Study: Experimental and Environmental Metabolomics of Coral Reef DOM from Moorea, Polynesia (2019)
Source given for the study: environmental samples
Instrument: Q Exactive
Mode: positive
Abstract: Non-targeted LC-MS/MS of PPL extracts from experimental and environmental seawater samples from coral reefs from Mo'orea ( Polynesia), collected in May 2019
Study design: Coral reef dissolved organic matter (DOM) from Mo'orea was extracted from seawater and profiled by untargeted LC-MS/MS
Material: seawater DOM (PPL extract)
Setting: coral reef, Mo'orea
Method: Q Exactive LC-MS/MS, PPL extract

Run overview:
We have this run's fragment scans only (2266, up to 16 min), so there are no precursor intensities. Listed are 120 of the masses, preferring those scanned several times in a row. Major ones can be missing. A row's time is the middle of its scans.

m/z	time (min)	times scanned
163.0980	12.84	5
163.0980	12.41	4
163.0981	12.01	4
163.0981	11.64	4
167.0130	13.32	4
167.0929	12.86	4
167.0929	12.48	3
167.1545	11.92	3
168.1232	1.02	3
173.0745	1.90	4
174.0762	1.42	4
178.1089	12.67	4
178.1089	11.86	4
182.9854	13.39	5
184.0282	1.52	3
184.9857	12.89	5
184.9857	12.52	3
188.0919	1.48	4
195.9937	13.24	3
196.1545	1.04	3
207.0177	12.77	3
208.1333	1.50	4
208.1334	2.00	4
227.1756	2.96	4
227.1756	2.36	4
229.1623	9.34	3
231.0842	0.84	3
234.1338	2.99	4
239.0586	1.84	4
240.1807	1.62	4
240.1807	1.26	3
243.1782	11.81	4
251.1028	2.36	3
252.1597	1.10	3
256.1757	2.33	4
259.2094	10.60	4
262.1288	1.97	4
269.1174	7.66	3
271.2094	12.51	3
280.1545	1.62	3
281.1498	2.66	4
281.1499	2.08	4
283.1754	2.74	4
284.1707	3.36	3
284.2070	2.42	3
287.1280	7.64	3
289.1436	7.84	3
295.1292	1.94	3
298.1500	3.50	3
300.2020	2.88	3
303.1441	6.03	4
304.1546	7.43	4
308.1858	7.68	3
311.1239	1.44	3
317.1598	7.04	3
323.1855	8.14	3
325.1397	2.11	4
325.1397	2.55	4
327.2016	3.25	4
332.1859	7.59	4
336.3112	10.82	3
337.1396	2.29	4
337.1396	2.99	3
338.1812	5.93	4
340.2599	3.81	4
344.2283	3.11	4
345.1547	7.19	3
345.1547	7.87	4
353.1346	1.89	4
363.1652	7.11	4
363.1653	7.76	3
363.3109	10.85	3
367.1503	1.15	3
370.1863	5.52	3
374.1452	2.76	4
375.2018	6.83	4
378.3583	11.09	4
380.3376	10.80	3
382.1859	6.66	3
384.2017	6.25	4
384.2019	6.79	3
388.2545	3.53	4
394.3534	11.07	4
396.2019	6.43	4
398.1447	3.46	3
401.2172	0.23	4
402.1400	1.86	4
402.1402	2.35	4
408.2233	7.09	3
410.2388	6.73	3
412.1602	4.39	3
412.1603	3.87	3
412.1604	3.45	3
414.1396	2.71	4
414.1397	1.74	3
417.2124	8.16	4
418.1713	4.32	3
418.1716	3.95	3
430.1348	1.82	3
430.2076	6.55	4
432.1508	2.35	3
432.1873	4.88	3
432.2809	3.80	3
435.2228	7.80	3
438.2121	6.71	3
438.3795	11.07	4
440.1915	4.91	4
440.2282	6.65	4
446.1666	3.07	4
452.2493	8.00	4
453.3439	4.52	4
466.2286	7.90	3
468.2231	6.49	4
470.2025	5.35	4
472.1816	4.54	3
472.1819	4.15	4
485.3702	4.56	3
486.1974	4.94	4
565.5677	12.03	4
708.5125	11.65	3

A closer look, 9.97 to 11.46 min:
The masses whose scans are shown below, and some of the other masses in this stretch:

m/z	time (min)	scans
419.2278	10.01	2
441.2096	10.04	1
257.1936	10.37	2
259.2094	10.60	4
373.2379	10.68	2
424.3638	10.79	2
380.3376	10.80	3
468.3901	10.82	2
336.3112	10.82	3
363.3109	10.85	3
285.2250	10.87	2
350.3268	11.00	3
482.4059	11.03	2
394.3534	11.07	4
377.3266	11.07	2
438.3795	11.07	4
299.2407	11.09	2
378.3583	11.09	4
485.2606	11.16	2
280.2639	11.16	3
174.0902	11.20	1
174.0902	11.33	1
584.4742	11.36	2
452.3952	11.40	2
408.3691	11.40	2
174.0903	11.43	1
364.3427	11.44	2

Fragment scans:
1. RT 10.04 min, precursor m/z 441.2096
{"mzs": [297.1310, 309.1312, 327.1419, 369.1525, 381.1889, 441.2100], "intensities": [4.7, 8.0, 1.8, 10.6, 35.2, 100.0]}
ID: Ion C20H34NaO9+, likely [M+Na]+ of C20H34O9; structure open. Estimated probability 0.98. Class: Carboxylic acids and derivatives.
Peak assignments:
  297.1310 C13H22NaO6+ (C7H12O3 lost)
  309.1312 C14H22NaO6+ (C6H12O3 lost)
  327.1419 C14H24NaO7+ (C6H10O2 lost)
  369.1525 C16H26NaO8+ (C4H8O lost)
  381.1889 C18H30NaO7+ (C2H4O2 lost)
  441.2100 precursor

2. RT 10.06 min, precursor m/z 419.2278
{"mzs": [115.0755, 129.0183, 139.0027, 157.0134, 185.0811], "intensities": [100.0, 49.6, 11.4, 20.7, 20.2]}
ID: Comes out with scan 1, and the two masses fit one molecule, C20H34O9, as [M+Na]+ there and [M+H]+ here. [M+H]+ of C20H34O9; a weak lead is CCCCOC(=O)COC(=O)CC(O)(CC(=O)OCCCC)C(=O)OCCCC or something close to it. Estimated probability 0.51.
Peak assignments:
  115.0755 C6H11O2+
  129.0183 C5H5O4+
  157.0134 C6H5O5+
  185.0811 C9H13O4+

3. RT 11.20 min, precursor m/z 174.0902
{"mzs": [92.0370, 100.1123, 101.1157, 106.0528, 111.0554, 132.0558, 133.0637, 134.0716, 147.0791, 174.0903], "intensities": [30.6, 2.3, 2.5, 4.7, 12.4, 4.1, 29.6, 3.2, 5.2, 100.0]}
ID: Mass differences fit HCN to 147.0791. By mass alone: 134.0716 C7H8N3+, 132.0558 C7H6N3+, 100.1123 C6H14N+. No confident formula. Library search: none.

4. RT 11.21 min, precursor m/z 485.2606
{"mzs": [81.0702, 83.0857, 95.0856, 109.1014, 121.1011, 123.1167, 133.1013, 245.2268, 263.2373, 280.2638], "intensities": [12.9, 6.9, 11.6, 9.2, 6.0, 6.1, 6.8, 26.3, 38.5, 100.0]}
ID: By mass alone: 133.1013 C10H13+, 123.1167 C9H15+, 121.1011 C9H13+, 109.1014 C8H13+, 95.0856 C7H11+, 83.0857 C6H11+, 81.0702 C6H9+. Candidate ion formulas, none certain: C22H37N4O8+, score 0.28. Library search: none.

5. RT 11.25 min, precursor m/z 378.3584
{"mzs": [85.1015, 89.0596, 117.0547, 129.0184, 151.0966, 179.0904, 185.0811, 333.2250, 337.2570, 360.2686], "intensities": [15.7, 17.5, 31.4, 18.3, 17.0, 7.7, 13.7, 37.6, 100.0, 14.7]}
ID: Tentative composition C21H48NO4+. A better scan would help confirm this.

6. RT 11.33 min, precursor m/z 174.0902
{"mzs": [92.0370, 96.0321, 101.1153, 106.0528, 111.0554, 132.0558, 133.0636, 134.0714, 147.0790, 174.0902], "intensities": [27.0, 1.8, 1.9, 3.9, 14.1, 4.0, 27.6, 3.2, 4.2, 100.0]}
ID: Mass differences fit HCN to 147.0790. By mass alone: 134.0714 C7H8N3+, 132.0558 C7H6N3+. No confident formula. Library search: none.

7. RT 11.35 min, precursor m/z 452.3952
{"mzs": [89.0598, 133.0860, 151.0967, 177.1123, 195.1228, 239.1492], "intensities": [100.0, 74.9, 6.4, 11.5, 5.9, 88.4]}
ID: Likely CCCCCCCCCCCCCCOCCOCCOCCOCCOCCO or a close isomer (C24H50O6, [M+NH4]+). Estimated probability 0.75.
Peak assignments:
  151.0967 C6H15O4+
  195.1228 C8H19O5+
  239.1492 C10H23O6+

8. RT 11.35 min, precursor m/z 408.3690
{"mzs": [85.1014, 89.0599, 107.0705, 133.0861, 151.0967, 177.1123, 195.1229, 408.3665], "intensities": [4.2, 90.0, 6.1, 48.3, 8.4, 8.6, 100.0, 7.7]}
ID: [M+NH4]+ of C22H46O5; a weak lead is 2-[2-[2-(2-tetradecoxyethoxy)ethoxy]ethoxy]ethanol, CCCCCCCCCCCCCCOCCOCCOCCOCCO or something close to it. Estimated probability 0.64.
Peak assignments:
  85.1014 C6H13+
  107.0705 C4H11O3+
  151.0967 C6H15O4+
  195.1229 C8H19O5+
  408.3665 precursor

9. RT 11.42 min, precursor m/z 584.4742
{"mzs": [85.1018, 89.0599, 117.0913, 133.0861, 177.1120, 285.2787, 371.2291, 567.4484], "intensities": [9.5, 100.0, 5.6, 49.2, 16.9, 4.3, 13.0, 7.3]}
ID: [M+NH4]+ of C30H62O9; a weak lead is CCCCCCCCCCCCCCOCCOCCOCCOCCOCCOCCOCCOCCO or something close to it. Estimated probability 0.59.
Peak assignments:
  85.1018 C6H13+
  89.0599 C4H9O2+
  117.0913 C6H13O2+
  133.0861 C6H13O3+
  177.1120 C8H17O4+
  285.2787 C18H37O2+
  371.2291 C16H35O9+
  567.4484 C30H63O9+ (NH3 lost)

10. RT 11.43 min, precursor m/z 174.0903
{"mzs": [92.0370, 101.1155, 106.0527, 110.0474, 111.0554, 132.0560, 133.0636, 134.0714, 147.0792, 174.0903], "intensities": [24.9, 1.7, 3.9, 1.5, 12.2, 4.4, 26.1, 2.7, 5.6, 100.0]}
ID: Mass differences fit HCN to 147.0792. By mass alone: 134.0714 C7H8N3+, 132.0560 C7H6N3+. No confident formula. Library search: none.

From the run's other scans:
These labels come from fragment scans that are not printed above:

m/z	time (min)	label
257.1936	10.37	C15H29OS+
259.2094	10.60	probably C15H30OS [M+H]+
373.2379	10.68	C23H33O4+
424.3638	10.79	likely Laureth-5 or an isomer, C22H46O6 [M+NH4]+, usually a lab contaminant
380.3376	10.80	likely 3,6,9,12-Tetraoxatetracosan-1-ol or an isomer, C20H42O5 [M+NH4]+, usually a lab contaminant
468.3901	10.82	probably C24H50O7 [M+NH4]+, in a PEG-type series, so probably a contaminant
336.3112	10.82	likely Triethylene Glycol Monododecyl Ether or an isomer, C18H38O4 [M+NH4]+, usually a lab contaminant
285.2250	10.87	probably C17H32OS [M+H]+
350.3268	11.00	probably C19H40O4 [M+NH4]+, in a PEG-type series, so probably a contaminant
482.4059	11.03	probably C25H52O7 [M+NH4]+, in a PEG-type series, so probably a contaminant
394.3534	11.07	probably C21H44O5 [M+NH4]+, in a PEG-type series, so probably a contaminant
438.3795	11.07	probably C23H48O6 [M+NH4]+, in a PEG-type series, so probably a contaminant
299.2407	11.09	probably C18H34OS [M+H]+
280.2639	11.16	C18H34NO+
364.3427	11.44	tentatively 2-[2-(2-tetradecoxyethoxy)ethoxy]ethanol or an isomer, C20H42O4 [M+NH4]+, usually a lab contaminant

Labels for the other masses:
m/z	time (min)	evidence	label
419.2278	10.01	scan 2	tentatively CCCCOC(=O)COC(=O)CC(O)(CC(=O)OCCCC)C(=O)OCCCC or an isomer, C20H34O9 [M+H]+, usually a lab contaminant
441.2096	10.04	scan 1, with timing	probably [M+Na]+ of the molecule that gives 419.2278 (C20H34O9), usually a lab contaminant
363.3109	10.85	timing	probably [M+H]+ of the molecule that gives 380.3376 (likely 3,6,9,12-Tetraoxatetracosan-1-ol or an isomer), usually a lab contaminant
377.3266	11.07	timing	probably [M+H]+ of the molecule that gives 394.3534 (C21H44O5), in a PEG-type series, so probably a contaminant
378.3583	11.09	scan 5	tentatively C21H48NO4+
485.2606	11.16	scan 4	not assigned
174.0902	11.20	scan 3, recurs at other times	not assigned (perhaps background, or a peak's tail)
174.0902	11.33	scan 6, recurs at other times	not assigned (perhaps background, or a peak's tail)
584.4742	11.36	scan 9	tentatively CCCCCCCCCCCCCCOCCOCCOCCOCCOCCOCCOCCOCCO or an isomer, C30H62O9 [M+NH4]+, usually a lab contaminant
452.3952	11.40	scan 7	likely CCCCCCCCCCCCCCOCCOCCOCCOCCOCCO or an isomer, C24H50O6 [M+NH4]+, usually a lab contaminant
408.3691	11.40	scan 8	tentatively 2-[2-[2-(2-tetradecoxyethoxy)ethoxy]ethoxy]ethanol or an isomer, C22H46O5 [M+NH4]+, usually a lab contaminant
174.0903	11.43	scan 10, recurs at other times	not assigned (perhaps background, or a peak's tail)

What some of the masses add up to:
- At 10.01 min, 2 masses probably come from one molecule, tentatively CCCCOC(=O)COC(=O)CC(O)(CC(=O)OCCCC)C(=O)OCCCC or an isomer (C20H34O9), usually a lab contaminant: 419.2278 [M+H]+ and 441.2096 [M+Na]+.
- At 10.80 min, 2 masses probably come from one molecule, likely 3,6,9,12-Tetraoxatetracosan-1-ol or an isomer (C20H42O5), usually a lab contaminant: 380.3376 [M+NH4]+ and 363.3109 [M+H]+.
- At 11.07 min, 2 masses probably come from one molecule, C21H44O5, in a PEG-type series, so probably a contaminant: 394.3534 [M+NH4]+ and 377.3266 [M+H]+.